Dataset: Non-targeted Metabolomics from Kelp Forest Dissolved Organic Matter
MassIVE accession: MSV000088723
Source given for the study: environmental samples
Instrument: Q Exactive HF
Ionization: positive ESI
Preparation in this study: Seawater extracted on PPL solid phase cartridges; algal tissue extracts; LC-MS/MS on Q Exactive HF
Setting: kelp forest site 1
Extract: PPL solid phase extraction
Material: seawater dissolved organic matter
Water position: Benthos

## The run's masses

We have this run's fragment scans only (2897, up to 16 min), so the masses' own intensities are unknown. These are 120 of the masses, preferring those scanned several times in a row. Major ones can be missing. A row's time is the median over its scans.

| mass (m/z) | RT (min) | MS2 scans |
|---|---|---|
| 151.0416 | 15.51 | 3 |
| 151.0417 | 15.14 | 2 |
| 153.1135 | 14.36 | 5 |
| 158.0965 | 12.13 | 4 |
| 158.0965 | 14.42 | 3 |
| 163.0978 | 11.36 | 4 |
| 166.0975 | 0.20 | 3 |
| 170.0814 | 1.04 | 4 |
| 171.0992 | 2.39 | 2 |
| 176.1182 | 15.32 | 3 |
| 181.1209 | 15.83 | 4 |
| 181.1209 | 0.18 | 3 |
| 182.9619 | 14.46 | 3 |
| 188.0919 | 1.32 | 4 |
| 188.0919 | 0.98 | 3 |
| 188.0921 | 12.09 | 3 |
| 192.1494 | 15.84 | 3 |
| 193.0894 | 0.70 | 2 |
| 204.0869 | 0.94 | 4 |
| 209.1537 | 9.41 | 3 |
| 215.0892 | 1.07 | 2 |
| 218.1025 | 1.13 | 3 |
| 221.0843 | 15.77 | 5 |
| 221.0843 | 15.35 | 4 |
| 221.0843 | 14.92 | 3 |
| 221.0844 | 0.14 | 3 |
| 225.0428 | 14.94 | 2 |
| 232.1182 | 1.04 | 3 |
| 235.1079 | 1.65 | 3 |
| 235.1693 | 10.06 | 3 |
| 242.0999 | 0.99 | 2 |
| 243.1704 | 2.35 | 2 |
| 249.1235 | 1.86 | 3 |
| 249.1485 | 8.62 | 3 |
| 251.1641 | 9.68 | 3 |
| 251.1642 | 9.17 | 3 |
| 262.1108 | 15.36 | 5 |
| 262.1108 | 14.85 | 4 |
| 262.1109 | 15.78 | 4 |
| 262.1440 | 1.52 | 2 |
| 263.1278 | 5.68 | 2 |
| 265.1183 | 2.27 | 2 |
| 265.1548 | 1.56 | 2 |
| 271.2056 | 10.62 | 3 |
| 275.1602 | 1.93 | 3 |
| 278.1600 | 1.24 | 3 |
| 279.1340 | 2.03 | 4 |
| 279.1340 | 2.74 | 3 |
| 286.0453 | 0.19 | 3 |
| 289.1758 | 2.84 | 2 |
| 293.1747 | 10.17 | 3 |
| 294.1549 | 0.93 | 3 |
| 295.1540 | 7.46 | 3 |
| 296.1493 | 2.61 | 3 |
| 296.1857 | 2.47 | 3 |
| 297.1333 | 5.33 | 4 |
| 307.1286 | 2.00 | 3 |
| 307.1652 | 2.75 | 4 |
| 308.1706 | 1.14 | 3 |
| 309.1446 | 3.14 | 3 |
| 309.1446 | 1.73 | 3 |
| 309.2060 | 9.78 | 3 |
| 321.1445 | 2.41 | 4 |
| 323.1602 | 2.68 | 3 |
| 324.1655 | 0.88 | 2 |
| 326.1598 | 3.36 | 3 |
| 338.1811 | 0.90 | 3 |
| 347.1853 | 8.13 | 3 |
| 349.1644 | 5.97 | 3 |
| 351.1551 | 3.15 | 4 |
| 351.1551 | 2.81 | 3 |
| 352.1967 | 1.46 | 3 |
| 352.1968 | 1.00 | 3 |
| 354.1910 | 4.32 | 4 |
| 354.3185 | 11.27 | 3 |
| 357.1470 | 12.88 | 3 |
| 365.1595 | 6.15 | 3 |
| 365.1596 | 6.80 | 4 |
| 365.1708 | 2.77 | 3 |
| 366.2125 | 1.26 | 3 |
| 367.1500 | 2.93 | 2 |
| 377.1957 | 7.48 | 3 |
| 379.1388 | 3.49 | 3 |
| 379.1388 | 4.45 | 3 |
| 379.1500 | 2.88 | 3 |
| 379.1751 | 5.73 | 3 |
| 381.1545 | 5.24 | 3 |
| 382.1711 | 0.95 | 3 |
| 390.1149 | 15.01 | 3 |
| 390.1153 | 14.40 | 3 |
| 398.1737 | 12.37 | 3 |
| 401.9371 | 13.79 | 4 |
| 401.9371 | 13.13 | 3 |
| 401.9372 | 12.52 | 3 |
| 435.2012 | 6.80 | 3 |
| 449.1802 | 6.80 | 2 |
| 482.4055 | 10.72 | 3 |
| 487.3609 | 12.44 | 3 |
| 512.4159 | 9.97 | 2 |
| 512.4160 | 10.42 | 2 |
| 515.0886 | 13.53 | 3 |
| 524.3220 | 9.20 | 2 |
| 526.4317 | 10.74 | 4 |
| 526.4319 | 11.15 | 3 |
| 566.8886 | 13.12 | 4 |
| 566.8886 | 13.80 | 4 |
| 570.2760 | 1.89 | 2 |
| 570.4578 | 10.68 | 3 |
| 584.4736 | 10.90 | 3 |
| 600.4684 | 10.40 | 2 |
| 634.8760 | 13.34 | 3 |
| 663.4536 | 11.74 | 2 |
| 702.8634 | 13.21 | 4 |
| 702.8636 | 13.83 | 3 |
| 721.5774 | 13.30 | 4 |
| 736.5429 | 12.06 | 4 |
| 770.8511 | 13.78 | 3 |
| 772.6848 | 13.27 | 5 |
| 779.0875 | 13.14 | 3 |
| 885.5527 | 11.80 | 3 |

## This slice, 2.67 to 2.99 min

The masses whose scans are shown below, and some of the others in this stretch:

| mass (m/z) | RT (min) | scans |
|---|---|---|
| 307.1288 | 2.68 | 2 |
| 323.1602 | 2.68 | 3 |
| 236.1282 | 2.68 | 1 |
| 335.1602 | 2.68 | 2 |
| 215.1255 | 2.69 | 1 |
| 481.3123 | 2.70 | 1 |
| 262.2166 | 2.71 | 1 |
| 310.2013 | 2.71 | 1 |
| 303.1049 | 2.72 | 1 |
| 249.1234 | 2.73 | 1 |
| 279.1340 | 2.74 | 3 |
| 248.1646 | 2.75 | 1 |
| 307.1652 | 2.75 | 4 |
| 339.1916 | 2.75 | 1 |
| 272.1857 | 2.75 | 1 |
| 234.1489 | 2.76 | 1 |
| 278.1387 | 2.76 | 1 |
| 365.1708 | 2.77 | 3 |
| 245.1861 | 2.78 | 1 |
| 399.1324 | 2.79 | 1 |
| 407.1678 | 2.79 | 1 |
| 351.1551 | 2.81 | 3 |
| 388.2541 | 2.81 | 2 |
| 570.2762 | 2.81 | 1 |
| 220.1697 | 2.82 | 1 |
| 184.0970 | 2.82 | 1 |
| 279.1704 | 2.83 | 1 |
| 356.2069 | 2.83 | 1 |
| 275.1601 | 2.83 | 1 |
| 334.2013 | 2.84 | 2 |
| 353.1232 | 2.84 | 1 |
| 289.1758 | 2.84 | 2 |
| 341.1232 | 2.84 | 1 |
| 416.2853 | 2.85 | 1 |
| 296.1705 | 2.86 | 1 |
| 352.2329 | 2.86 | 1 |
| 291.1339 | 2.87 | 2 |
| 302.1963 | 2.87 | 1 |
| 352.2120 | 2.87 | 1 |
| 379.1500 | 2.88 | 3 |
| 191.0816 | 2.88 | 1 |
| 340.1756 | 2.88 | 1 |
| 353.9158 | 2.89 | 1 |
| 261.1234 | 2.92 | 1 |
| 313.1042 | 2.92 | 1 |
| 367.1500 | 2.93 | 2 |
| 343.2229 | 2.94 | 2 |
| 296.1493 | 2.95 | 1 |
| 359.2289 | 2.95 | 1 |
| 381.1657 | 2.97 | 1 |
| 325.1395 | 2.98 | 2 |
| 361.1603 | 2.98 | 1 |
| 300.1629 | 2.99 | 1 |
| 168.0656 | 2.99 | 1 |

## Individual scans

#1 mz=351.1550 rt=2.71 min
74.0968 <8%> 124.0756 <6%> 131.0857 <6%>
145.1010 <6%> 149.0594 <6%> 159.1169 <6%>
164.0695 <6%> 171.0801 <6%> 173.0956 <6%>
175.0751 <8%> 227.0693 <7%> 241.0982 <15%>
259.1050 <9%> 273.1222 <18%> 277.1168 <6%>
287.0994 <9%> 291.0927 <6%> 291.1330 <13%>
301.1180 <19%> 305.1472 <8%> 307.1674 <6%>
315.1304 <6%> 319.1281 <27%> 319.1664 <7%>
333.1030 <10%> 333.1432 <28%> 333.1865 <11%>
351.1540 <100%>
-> Fragments: 301.1180 C16H17N2O4+, 241.0982 C14H13N2O2+, 175.0751 C11H11O2+. C17H23N2O6+; most likely C17H22N2O6 as [M+H]+. No structure assigned.

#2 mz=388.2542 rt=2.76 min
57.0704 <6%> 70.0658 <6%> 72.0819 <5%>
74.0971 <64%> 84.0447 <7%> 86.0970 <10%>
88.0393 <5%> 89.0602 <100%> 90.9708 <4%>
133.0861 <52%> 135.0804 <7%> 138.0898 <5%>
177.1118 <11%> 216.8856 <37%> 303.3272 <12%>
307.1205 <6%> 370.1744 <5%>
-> Fragments: 177.1118 C8H17O4+, 135.0804 C9H11O+, 133.0861 C6H13O3+, 89.0602 C4H9O2+, 57.0704 C4H9+. The ion is C16H38NO9+. Class: Organooxygen compounds.

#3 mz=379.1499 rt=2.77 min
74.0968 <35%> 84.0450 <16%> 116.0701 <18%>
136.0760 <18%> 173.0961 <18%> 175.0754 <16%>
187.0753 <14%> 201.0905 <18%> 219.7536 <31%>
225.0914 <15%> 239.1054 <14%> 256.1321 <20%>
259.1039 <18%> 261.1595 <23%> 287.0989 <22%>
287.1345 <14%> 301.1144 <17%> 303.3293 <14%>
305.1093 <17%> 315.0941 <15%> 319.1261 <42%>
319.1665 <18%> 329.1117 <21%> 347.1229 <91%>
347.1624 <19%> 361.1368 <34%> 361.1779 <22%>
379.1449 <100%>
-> Small ions: 173.0961 C12H13O+, 136.0760 C8H10NO+, 84.0450 C4H6NO+, 74.0968 C4H12N+. Commonly read as 136.0760 (tyrosine immonium), 84.0450 (glutamate or glutamine fragment), though other structures fit. Formula: undetermined. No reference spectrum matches.

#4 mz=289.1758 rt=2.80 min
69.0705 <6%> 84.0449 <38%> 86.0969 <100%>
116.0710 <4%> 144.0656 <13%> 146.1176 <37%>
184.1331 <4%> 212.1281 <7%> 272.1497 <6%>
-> Assigned ions: 86.0969 C5H12N+, 84.0449 C4H6NO+. C13H25N2O5+; most likely C13H24N2O5 as [M+H]+. No structure assigned. Class: Carboxylic acids and derivatives.
Ranked candidates for C13H24N2O5 [M+H]+: COC(=O)C(N)CCC(=O)NC(CC(C)C)C(=O)OC (in silico), p=0.13; other, p=0.87

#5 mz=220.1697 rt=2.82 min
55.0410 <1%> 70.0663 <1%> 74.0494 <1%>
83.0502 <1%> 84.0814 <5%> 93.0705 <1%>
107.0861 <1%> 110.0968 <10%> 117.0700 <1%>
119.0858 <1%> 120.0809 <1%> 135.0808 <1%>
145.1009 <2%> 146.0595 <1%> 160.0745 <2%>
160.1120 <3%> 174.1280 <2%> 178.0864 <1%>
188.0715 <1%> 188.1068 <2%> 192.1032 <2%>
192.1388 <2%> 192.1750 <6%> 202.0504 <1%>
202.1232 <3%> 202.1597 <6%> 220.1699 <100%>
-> Assigned ions: 202.1597 C14H20N+, 110.0968 C7H12N+. The ion is C14H22NO+.

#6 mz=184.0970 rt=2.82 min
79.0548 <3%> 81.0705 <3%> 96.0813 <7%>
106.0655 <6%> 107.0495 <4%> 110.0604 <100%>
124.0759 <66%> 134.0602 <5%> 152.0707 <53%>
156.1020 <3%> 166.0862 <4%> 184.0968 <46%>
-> Assigned product ions: 152.0707 C8H10NO2+, 124.0759 C7H10NO+, 110.0604 C6H8NO+. C9H14NO3+; most likely C9H13NO3 as [M+H]+. No structure assigned.

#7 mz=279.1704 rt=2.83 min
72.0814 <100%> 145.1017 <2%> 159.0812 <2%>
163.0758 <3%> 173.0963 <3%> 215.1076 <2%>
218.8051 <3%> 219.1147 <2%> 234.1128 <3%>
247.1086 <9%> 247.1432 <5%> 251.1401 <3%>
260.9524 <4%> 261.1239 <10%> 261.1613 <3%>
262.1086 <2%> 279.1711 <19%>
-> C15H23N2O3+; most likely C15H22N2O3 as [M+H]+. No structure assigned. Class: Carboxylic acids and derivatives.

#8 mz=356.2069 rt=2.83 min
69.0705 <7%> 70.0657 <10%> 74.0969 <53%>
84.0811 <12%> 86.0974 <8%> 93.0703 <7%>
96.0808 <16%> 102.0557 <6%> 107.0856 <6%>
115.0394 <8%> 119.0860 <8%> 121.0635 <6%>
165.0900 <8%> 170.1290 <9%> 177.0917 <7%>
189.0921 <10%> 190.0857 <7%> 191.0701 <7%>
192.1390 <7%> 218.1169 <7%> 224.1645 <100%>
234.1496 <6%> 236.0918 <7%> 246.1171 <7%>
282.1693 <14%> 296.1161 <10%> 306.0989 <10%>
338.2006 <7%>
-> Losses from the precursor: C5H8O4 to 224.1645. Formula candidates: C18H30NO6+ 0.65. If C18H30NO6+: fragment formulas: 224.1645 C13H22NO2+, 189.0921 C12H13O2+, 119.0860 C9H11+, 115.0394 C5H7O3+. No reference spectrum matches.

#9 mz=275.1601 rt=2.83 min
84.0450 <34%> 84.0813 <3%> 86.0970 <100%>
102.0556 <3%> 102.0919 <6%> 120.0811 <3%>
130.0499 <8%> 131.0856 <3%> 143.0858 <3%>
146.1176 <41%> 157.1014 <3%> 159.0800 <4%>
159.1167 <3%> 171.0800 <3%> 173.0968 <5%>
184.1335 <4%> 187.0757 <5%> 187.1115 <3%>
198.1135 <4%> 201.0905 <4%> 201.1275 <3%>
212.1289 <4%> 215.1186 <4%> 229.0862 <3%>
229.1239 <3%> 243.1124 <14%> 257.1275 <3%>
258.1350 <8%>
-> Peaks explained: 146.1176 C7H16NO2+, 86.0970 C5H12N+. Level 3: related to the [M+H]+ ion of gamma-Glutamylleucine, CC(C)CC(NC(=O)CCC(N)C(=O)O)C(=O)O, with +CH2 (+14.0157 Da). Ion C12H23N2O5+, neutral C12H22N2O5. Treat the relationship as a lead only.

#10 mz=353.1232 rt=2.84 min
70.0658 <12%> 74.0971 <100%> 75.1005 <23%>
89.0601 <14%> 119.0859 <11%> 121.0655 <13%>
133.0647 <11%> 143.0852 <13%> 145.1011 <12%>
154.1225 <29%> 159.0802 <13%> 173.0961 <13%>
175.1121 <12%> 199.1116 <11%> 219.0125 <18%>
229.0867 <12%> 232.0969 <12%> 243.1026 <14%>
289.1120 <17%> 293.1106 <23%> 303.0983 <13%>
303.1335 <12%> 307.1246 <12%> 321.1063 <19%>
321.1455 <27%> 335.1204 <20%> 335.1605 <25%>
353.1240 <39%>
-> Small ions: 173.0961 C12H13O+, 145.1011 C11H13+, 121.0655 C8H9O+, 89.0601 C4H9O2+, 70.0658 C4H8N+. Formula: undetermined. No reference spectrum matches.

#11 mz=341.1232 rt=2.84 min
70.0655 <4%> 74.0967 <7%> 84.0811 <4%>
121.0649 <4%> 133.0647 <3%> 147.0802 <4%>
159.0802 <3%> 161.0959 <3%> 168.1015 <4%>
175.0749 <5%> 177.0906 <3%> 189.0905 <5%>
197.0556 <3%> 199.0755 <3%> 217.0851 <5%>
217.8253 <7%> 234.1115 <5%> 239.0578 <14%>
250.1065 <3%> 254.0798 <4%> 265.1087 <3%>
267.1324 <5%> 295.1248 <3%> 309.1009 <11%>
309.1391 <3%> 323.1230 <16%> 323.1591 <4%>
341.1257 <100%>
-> Small ions: 133.0647 C9H9O+, 121.0649 C8H9O+, 84.0811 C5H10N+, 74.0967 C4H12N+, 70.0655 C4H8N+. Commonly read as 84.0811 (lysine or pipecolate immonium), 70.0655 (proline immonium), though other structures fit. Formula: undetermined. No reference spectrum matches.

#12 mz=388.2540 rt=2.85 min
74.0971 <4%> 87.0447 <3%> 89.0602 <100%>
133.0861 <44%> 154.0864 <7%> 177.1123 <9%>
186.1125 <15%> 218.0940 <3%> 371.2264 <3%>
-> Fragment formulas: 186.1125 C9H16NO3+, 177.1123 C8H17O4+, 133.0861 C6H13O3+, 89.0602 C4H9O2+. [M+NH4]+ of C16H34O9, probably Octaethylene glycol, OCCOCCOCCOCCOCCOCCOCCOCCO. Class: Organooxygen compounds.
Ranked candidates for C16H34O9 [M+NH4]+: Octaethylene glycol, OCCOCCOCCOCCOCCOCCOCCOCCO, p=0.90; other, p=0.10

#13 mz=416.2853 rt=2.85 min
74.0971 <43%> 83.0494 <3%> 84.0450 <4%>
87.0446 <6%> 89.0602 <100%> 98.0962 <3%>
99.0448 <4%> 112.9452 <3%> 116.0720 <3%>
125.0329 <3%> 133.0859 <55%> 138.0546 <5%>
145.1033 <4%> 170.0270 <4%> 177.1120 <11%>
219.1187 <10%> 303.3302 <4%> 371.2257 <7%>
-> Ion formula probably C18H42NO9+.

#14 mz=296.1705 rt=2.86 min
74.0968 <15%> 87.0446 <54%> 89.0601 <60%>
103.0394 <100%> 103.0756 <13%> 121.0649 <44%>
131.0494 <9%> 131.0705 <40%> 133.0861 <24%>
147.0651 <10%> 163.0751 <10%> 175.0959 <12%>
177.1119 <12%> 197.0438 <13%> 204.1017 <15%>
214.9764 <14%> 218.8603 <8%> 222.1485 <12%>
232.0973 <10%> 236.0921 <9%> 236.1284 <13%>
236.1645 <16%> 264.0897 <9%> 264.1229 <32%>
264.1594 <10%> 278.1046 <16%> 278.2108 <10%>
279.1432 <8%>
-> Fragment formulas: 103.0394 C4H7O3+, 89.0601 C4H9O2+, 87.0446 C4H7O2+. Ion formula probably C12H26NO7+.

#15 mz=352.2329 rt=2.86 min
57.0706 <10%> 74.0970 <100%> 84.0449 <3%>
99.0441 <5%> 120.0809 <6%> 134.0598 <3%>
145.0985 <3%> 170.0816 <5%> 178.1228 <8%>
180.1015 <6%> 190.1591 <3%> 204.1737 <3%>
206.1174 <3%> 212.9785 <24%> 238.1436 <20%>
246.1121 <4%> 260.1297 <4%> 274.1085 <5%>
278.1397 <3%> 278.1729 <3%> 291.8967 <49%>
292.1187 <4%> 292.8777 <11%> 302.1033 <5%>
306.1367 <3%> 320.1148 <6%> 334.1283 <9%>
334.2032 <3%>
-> Small ions: 120.0809 C8H10N+, 74.0970 C4H12N+. Formula: undetermined. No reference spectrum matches.

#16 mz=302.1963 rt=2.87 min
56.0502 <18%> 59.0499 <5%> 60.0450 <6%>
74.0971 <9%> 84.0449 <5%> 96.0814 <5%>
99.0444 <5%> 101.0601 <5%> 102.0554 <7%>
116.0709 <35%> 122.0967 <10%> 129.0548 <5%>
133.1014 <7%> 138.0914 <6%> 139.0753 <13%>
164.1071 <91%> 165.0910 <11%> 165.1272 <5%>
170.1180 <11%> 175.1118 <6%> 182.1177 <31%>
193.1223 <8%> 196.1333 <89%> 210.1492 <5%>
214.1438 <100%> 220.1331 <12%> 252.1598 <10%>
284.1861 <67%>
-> Assigned product ions: 284.1861 C15H26NO4+, 214.1438 C11H20NO3+, 196.1333 C11H18NO2+, 182.1177 C10H16NO2+, 164.1071 C10H14NO+, 116.0709 C5H10NO2+. C15H28NO5+; most likely C15H27NO5 as [M+H]+. No structure assigned.

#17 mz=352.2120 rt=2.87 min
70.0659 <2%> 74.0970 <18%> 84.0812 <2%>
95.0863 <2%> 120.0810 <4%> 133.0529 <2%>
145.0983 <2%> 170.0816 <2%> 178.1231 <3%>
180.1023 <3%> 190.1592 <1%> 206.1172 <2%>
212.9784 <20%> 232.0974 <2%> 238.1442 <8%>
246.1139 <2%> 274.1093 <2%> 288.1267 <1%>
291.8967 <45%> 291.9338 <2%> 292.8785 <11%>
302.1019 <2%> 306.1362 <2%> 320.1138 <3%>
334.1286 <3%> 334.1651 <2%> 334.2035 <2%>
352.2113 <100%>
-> Fragment formulas: 238.1442 C13H20NO3+, 180.1023 C10H14NO2+, 120.0810 C8H10N+, 74.0970 C4H12N+. Ion formula probably C19H30NO5+.

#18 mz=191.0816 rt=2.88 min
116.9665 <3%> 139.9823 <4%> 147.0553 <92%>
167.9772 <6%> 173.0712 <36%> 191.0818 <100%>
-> Fragment formulas: 173.0712 C10H9N2O+, 147.0553 C8H7N2O+. The ion is C10H11N2O2+.
Ranked candidates for C10H10N2O2 [M+H]+: 3-(2-Hydroxyethyl)quinazolin-4(3H)-one, O=c1c2ccccc2ncn1CCO, p=0.10; other, p=0.90

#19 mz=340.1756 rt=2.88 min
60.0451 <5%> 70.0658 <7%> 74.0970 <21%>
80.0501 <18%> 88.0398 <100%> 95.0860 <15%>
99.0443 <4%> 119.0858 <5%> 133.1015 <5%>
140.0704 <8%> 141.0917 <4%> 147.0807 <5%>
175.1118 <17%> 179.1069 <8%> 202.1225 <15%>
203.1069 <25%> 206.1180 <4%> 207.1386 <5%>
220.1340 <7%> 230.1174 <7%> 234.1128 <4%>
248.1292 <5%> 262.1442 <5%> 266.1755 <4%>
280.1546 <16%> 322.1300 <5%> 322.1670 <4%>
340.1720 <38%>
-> Assigned product ions: 203.1069 C13H15O2+, 88.0398 C3H6NO2+, 74.0970 C4H12N+. The ion is C17H26NO6+.

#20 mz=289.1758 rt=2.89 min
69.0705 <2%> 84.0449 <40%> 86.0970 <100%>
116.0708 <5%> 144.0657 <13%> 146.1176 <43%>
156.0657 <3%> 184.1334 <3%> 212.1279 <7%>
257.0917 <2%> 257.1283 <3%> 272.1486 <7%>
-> C13H25N2O5+; most likely C13H24N2O5 as [M+H]+. No structure assigned.
Ranked candidates for C13H24N2O5 [M+H]+: COC(=O)C(N)CCC(=O)NC(CC(C)C)C(=O)OC (in silico), p=0.13; other, p=0.87

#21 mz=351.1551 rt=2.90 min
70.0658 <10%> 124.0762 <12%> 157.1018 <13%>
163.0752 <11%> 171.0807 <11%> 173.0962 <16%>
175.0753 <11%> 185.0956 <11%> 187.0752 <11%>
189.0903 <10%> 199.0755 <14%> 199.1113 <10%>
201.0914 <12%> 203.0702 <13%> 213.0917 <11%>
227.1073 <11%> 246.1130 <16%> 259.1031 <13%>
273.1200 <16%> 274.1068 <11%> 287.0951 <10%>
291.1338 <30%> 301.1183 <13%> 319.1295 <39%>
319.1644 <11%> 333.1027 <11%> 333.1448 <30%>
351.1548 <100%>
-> Assigned ions: 333.1448 C17H21N2O5+, 319.1295 C16H19N2O5+, 291.1338 C15H19N2O4+, 173.0962 C12H13O+. C17H23N2O6+; most likely C17H22N2O6 as [M+H]+. No structure assigned.

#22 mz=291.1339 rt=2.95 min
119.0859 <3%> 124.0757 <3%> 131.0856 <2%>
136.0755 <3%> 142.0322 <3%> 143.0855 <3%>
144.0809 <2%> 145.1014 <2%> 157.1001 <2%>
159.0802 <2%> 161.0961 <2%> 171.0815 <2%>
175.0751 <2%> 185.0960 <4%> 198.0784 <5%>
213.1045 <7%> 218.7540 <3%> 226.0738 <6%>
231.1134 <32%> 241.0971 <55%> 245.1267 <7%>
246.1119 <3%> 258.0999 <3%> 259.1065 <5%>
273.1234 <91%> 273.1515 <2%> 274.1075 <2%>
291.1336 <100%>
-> Assigned ions: 273.1234 C15H17N2O3+, 241.0971 C14H13N2O2+, 231.1134 C13H15N2O2+. The ion is C15H19N2O4+.

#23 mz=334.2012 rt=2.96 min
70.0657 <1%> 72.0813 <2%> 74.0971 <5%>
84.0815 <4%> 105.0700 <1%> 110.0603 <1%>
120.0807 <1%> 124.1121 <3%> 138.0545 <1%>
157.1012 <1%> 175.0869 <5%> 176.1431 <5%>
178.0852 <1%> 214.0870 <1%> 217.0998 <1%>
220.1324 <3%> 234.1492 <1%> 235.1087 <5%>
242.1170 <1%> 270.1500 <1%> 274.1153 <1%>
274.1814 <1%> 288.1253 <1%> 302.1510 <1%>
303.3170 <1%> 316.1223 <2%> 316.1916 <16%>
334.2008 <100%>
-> Fragments: 316.1916 C19H26NO3+, 176.1431 C12H18N+, 84.0815 C5H10N+, 74.0971 C4H12N+. The ion is C19H28NO4+.
Ranked candidates for C19H27NO4 [M+H]+: Drotebanol, COc1ccc2c(c1OC)C13CCN(C)C(C2)C1(O)CCC(O)C3, p=0.23; COc1cc2c(cc1OC)C1CC(=O)C(CC(C)(C)O)CN1CC2, p=0.05; other, p=0.72

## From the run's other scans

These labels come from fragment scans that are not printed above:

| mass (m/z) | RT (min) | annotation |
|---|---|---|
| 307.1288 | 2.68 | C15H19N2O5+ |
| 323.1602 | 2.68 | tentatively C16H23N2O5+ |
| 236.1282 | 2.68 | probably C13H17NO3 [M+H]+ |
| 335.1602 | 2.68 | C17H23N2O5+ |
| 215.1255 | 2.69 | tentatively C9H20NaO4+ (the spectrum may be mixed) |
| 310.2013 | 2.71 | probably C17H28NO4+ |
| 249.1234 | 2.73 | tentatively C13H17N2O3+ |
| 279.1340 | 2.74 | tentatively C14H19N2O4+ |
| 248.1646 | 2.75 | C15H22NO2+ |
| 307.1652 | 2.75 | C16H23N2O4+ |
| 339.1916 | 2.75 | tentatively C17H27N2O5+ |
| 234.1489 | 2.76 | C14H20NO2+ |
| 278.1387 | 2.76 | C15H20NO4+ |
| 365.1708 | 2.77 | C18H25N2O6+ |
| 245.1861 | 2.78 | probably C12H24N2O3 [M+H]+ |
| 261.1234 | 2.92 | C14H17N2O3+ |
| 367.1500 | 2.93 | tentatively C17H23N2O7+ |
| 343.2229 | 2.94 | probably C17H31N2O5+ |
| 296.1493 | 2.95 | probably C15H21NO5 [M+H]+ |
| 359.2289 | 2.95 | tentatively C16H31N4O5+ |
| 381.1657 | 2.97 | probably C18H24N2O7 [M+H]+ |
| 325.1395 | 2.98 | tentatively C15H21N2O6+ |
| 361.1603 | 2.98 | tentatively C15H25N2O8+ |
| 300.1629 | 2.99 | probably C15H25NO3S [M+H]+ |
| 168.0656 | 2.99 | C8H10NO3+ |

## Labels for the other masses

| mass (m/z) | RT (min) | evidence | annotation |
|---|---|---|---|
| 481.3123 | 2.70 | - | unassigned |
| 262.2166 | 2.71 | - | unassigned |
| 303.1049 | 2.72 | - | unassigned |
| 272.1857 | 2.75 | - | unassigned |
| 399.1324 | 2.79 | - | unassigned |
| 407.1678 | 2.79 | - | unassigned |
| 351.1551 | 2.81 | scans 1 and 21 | probably C17H22N2O6 [M+H]+ |
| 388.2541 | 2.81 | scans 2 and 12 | likely Octaethylene glycol, C16H34O9 [M+NH4]+, usually a lab contaminant |
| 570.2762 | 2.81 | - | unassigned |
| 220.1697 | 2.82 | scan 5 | C14H22NO+ |
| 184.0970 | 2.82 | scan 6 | probably C9H13NO3 [M+H]+ |
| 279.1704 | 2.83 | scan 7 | probably C15H22N2O3 [M+H]+ |
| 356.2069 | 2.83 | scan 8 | unassigned |
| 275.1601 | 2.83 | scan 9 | probably C12H22N2O5 [M+H]+ |
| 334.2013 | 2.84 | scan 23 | C19H28NO4+ |
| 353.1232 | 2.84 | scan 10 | unassigned |
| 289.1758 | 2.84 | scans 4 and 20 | probably C13H24N2O5 [M+H]+ |
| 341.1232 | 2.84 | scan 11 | unassigned |
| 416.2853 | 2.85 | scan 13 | tentatively C18H42NO9+ |
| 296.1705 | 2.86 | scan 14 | tentatively C12H26NO7+ |
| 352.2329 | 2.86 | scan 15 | unassigned |
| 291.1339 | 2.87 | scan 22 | C15H19N2O4+ |
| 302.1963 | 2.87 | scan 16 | probably C15H27NO5 [M+H]+ |
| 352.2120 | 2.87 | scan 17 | tentatively C19H30NO5+ |
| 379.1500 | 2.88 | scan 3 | unassigned |
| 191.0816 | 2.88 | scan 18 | C10H11N2O2+ |
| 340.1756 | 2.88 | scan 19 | C17H26NO6+ |
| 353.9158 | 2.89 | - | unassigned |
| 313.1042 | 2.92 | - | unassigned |